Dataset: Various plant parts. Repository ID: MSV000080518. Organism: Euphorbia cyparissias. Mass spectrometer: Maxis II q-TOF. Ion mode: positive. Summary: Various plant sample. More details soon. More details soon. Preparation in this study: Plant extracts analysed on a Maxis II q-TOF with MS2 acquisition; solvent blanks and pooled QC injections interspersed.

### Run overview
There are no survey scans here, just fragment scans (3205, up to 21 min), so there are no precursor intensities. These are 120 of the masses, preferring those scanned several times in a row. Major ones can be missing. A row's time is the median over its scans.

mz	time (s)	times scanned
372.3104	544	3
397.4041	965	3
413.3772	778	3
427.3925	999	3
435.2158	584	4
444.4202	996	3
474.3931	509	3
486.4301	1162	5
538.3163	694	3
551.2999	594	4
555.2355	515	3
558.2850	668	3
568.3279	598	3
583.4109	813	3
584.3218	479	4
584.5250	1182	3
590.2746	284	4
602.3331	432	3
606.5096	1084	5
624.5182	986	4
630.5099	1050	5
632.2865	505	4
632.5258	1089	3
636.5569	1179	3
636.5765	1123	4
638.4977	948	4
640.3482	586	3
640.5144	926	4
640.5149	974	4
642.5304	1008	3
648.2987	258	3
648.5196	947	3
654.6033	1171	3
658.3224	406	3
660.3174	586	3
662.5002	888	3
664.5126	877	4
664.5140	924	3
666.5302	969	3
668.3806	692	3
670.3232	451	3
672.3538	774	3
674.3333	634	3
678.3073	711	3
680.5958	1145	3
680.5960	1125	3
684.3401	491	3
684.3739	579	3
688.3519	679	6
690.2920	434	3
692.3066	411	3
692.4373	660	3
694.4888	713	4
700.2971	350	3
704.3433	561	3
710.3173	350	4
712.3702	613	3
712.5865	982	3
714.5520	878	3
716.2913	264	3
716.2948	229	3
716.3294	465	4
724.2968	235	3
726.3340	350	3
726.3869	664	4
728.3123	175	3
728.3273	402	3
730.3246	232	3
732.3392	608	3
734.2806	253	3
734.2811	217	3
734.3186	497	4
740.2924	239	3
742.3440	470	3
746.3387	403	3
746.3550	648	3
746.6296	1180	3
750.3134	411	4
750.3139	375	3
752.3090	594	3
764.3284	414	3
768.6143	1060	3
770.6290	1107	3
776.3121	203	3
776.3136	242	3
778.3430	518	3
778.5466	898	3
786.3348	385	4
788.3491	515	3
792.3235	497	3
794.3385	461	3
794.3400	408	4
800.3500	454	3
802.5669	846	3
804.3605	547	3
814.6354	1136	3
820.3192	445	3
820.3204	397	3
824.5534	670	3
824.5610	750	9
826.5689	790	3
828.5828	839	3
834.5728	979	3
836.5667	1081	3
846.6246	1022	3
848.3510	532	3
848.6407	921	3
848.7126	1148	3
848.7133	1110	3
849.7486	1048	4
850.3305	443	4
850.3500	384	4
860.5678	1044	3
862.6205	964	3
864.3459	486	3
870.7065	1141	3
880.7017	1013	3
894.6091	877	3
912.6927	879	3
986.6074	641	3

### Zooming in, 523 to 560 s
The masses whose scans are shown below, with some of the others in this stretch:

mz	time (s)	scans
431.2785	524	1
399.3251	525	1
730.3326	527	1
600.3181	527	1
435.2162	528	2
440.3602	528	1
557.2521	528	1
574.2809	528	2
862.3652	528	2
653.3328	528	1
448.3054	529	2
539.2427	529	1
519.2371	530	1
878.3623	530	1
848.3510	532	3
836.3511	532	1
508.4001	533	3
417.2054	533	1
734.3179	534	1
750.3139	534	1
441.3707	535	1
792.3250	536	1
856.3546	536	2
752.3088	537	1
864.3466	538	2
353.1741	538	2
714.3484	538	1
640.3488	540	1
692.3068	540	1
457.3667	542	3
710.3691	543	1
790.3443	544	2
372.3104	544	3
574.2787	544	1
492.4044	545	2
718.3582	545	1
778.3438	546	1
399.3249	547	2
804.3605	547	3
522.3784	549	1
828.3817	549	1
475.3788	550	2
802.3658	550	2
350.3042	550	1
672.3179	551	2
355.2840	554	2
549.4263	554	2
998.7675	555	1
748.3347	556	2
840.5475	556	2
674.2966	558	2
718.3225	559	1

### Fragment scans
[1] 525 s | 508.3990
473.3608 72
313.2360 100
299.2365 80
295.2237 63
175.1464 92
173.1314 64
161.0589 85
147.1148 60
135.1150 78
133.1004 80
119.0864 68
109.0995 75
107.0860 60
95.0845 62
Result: Neutral losses: H2O + NH3 to 473.3608. Peaks explained: 313.2360 C18H33O4+, 161.0589 C10H9O2+, 133.1004 C10H13+. Tentative composition C30H54NO5+.

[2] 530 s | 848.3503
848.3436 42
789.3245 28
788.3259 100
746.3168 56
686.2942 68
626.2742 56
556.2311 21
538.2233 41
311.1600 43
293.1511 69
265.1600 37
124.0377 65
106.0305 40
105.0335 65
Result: Neutral losses: C2H4O2 to 788.3259, C6H10O5 to 686.2942. Formula: undetermined. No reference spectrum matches.

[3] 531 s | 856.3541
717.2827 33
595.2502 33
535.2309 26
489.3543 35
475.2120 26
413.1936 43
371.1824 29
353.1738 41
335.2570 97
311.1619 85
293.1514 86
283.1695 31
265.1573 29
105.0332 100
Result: Peaks explained: 335.2570 C21H35O3+, 105.0332 C7H5O+. Tentative composition C47H54NO14+.

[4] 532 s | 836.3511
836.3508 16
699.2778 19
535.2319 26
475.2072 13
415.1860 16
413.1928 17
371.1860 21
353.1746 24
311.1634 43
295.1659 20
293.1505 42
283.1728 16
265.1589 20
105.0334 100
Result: Peaks explained: 535.2319 C31H35O8+, 353.1746 C22H25O4+, 311.1634 C20H23O3+, 105.0334 C7H5O+. Ion C44H54NO15+, likely [M+NH4]+ of C44H50O15; structure open.

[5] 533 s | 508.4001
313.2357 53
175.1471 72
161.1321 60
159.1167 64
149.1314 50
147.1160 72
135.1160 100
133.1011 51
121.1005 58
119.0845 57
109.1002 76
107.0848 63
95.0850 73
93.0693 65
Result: Fragment formulas: 147.1160 C11H15+, 135.1160 C10H15+, 109.1002 C8H13+, 95.0850 C7H11+. Ion C30H54NO5+, likely [M+NH4]+ of C30H50O5; structure open.

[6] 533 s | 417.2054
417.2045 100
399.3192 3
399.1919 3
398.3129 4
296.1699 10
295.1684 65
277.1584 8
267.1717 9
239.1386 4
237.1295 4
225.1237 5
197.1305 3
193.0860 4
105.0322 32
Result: The ion is C27H29O4+. Another ion of the same compound would help confirm this.

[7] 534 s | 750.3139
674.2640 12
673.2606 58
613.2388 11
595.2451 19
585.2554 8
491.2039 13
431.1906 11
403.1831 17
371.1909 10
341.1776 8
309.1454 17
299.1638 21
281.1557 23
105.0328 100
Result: Fragments: 673.2606 C38H41O11+, 491.2039 C29H31O7+, 403.1831 C15H31O12+, 299.1638 C19H23O3+, 281.1557 C19H21O2+, 105.0328 C7H5O+. Ion C40H48NO13+, likely [M+NH4]+ of C40H44O13; structure open.

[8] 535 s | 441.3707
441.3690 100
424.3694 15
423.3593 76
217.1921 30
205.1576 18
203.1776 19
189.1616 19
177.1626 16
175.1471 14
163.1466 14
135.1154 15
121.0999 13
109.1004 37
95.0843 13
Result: Assigned ions: 423.3593 C30H47O+, 205.1576 C14H21O+, 177.1626 C13H21+, 175.1471 C13H19+, 121.0999 C9H13+, 109.1004 C8H13+. The ion is C30H49O2+.

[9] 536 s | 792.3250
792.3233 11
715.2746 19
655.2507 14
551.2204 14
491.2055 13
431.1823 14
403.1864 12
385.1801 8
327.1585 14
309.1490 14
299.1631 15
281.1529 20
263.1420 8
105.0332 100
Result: Assigned product ions: 715.2746 C40H43O12+, 299.1631 C19H23O3+, 281.1529 C19H21O2+, 105.0332 C7H5O+. Tentative composition C42H50NO14+.

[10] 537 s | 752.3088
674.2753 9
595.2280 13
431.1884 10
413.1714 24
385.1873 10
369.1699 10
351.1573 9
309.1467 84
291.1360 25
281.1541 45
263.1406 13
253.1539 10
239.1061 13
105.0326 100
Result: Ranked ion formulas (unconfirmed): C29H55NO19P+, score 0.13. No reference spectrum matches.

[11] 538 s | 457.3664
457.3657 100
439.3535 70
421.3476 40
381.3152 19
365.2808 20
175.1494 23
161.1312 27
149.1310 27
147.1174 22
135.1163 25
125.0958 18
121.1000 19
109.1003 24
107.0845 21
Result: Level 3: related to the [M+H]+ ion of 2a-Acetoxy-3,22-stictandione, CC(=O)OC1CC2(C)C(CCC3(C)C2CCC2C4(C)CCC(C)(C)C(=O)C4CCC23C)C(C)(C)C1=O, with -C2H2O (-42.0106 Da). (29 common, 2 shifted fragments) So [M+H]+ of C30H48O3. The link is tentative.

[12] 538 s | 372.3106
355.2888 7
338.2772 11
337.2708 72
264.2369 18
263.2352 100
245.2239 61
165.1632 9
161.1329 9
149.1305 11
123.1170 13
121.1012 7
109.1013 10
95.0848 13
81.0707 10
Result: Low-mass fragments fit 161.1329 C12H17+, 123.1170 C9H15+, 121.1012 C9H13+, 109.1013 C8H13+, 81.0707 C6H9+. Formula: undetermined. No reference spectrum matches.

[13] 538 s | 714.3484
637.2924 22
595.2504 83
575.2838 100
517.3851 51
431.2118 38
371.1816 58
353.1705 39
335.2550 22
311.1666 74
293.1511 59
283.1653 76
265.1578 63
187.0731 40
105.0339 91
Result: Assigned product ions: 575.2838 C31H43O10+, 105.0339 C7H5O+. The ion is C38H52NO12+.

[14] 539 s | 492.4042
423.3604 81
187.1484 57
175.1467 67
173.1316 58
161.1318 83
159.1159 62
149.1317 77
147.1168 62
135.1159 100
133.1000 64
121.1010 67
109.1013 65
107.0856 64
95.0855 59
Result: Assigned product ions: 161.1318 C12H17+, 135.1159 C10H15+. Ion C30H54NO4+, likely [M+NH4]+ of C30H50O4; structure open.

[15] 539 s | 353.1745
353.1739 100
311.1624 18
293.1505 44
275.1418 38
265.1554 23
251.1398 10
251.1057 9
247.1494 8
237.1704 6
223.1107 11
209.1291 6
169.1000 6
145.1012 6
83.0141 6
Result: Tentative composition C22H25O4+. A better scan would help confirm this.

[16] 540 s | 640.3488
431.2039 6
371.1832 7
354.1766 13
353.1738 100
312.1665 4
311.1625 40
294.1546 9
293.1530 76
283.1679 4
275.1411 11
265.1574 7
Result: Ranked ion formulas (unconfirmed): C36H50NO9+, score 0.14. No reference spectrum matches.

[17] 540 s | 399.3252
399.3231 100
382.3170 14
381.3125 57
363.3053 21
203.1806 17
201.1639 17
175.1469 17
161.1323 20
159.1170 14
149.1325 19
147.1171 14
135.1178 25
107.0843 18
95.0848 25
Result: Assigned product ions: 381.3125 C27H41O+, 135.1178 C10H15+, 95.0848 C7H11+. The ion is C27H43O2+.
Ranked candidates for C27H42O2 [M+H]+:
0.07 CC1C(=O)CCC2C1(C)CCC1C2(C)CCC2(C)CC(C)(C=CC=O)CCC12C
0.06 CC1(C)C(=O)CCC2(C)C1CCC1(C)C2CCC2C3CCCC3(C=O)CCC21C
0.03 CC1(C)CCC23CCC4(C)C(CCC5C6(C)CCC(=O)C6CCC54C)C2C1OC3
0.84 other

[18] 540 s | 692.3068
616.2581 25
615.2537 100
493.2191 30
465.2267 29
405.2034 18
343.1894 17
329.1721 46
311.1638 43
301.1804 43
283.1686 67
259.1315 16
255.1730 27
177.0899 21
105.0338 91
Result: Fragment formulas: 493.2191 C29H33O7+, 329.1721 C20H25O4+, 311.1638 C20H23O3+, 301.1804 C19H25O3+, 283.1686 C19H23O2+, 105.0338 C7H5O+. Tentative composition C38H46NO11+.

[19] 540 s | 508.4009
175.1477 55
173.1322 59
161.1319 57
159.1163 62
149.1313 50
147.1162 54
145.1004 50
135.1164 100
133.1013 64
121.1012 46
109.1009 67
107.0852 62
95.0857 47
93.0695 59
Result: Peaks explained: 135.1164 C10H15+, 109.1009 C8H13+. Ion C30H54NO5+, likely [M+NH4]+ of C30H50O5; structure open.

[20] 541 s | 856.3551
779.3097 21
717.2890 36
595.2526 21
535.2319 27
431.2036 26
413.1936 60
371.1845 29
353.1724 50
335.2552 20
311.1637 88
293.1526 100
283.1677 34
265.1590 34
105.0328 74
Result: Tentative composition C47H54NO14+.

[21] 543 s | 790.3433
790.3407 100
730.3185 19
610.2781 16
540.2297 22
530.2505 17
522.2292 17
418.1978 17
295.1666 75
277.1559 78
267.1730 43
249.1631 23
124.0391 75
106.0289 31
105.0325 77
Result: Neutral losses: C6H12O6 to 610.2781. Assigned ions: 124.0391 C6H6NO2+, 105.0325 C7H5O+. Ion C43H52NO13+, likely [M+H]+ of C43H51NO13; structure open.

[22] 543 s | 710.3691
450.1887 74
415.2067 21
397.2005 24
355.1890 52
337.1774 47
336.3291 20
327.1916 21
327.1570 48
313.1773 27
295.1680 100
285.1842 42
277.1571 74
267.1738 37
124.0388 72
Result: Ranked ion formulas (unconfirmed): C43H52NO8+, score 0.11. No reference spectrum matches.

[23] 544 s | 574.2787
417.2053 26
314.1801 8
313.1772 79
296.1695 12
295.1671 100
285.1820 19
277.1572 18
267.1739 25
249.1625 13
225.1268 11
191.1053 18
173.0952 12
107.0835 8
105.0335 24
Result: Assigned product ions: 417.2053 C27H29O4+, 295.1671 C20H23O2+. Ion C34H40NO7+, likely [M+NH4]+ of C34H36O7; structure open.
Ranked candidates for C34H36O7 [M+NH4]+:
0.11 Ingenol 3,20-dibenzoate, CC1=CC23C(=O)C(C=C(COC(=O)c4ccccc4)C(O)C2(O)C1OC(=O)c1ccccc1)C1C(CC3C)C1(C)C
0.89 other

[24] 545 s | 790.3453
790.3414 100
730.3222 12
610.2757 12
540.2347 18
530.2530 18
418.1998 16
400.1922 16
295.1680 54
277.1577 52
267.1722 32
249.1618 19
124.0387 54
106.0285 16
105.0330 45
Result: Fragments: 295.1680 C20H23O2+, 124.0387 C6H6NO2+. Ion C43H52NO13+, likely [M+H]+ of C43H51NO13; structure open.

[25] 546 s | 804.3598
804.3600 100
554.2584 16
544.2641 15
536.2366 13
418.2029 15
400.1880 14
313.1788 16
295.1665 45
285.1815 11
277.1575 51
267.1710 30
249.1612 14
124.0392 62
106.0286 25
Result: Formula: undetermined. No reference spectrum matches.

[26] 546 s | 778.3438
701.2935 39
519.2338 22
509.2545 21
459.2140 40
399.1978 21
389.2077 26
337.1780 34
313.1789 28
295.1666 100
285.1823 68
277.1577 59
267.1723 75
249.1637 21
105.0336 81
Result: Assigned ions: 701.2935 C40H45O11+, 459.2140 C29H31O5+, 337.1780 C22H25O3+, 277.1577 C20H21O+, 267.1723 C19H23O+, 105.0336 C7H5O+. The ion is C42H52NO13+.

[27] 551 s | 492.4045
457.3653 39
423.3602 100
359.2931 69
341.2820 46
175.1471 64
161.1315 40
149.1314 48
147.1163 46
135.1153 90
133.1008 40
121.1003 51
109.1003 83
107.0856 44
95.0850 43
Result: Ion C30H54NO4+, likely [M+NH4]+ of C30H50O4; structure open. A better scan would help confirm this.

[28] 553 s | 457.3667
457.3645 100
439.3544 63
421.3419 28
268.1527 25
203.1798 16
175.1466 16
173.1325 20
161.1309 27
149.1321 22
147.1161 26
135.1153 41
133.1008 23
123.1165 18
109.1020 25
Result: Assigned product ions: 439.3544 C30H47O2+, 147.1161 C11H15+. The ion is C30H49O3+.

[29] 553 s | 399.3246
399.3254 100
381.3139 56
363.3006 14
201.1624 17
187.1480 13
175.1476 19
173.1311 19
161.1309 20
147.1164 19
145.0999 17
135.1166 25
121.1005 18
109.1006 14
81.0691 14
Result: Fragment formulas: 381.3139 C27H41O+, 175.1476 C13H19+, 173.1311 C13H17+, 147.1164 C11H15+, 135.1166 C10H15+, 121.1005 C9H13+. The ion is C27H43O2+.
Ranked candidates for C27H42O2 [M+H]+:
0.07 CC1(C)C(=O)CCC2(C)C1CCC1(C)C2CCC2C3CCCC3(C=O)CCC21C
0.03 CC1(C)CCC23CCC4(C)C(CCC5C6(C)CCC(=O)C6CCC54C)C2C1OC3
0.90 other

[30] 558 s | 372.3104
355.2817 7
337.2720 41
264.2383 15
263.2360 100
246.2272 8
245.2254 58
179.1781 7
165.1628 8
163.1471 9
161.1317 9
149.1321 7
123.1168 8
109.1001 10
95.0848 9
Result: Assigned ions: 337.2720 C21H37O3+, 263.2360 C18H31O+, 245.2254 C18H29+. The ion is C21H42NO4+.

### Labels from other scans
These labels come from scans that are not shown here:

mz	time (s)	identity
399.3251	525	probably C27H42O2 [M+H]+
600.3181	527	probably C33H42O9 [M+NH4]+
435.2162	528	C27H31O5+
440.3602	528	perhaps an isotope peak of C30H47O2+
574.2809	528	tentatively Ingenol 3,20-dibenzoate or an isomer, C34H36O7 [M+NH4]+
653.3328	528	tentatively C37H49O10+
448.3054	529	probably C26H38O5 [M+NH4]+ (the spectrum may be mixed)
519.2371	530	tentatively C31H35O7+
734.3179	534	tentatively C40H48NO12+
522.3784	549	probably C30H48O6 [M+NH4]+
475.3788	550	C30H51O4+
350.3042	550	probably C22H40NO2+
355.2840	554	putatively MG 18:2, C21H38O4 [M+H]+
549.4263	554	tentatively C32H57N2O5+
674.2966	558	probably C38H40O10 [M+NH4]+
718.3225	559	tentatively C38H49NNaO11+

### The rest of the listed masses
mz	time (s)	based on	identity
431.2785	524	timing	probably [M+H]+ of the molecule that gives 448.3054 (C26H38O5)
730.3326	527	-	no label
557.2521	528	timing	probably [M+H]+ of the molecule that gives 574.2809 (tentatively Ingenol 3,20-dibenzoate or an isomer)
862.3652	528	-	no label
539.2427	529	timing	probably [M+H-H2O]+ of the molecule that gives 574.2809 (tentatively Ingenol 3,20-dibenzoate or an isomer)
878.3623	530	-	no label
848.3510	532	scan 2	no label
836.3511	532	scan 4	probably C44H50O15 [M+NH4]+
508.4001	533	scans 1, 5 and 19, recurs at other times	probably C30H50O5 [M+NH4]+ (perhaps background, or a peak's tail)
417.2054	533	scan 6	probably C27H29O4+
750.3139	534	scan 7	probably C40H44O13 [M+NH4]+
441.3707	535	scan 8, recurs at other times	C30H49O2+ (perhaps background, or a peak's tail)
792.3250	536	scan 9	tentatively C42H50NO14+
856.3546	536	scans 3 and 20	tentatively C47H54NO14+
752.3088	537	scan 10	no label
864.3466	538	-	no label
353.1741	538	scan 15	tentatively C22H25O4+
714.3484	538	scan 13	C38H52NO12+
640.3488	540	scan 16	no label
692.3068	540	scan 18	tentatively C38H46NO11+
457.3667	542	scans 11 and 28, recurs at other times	probably C30H48O3 [M+H]+ (perhaps background, or a peak's tail)
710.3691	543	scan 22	no label
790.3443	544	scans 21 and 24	probably C43H51NO13 [M+H]+
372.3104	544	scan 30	C21H42NO4+
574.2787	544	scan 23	probably C34H36O7 [M+NH4]+
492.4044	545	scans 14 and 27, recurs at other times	probably C30H50O4 [M+NH4]+ (perhaps background, or a peak's tail)
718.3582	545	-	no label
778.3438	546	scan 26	C42H52NO13+
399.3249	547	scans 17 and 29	C27H43O2+
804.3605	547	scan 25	no label
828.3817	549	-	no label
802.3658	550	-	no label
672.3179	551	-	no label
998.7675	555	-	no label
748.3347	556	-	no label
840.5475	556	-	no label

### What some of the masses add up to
- At 528 s, 3 masses probably come from one molecule, tentatively Ingenol 3,20-dibenzoate or an isomer (C34H36O7): 574.2809 [M+NH4]+, 557.2521 [M+H]+ and 539.2427 [M+H-H2O]+.
- At 529 s, 2 masses probably come from one molecule, C26H38O5: 448.3054 [M+NH4]+ and 431.2785 [M+H]+.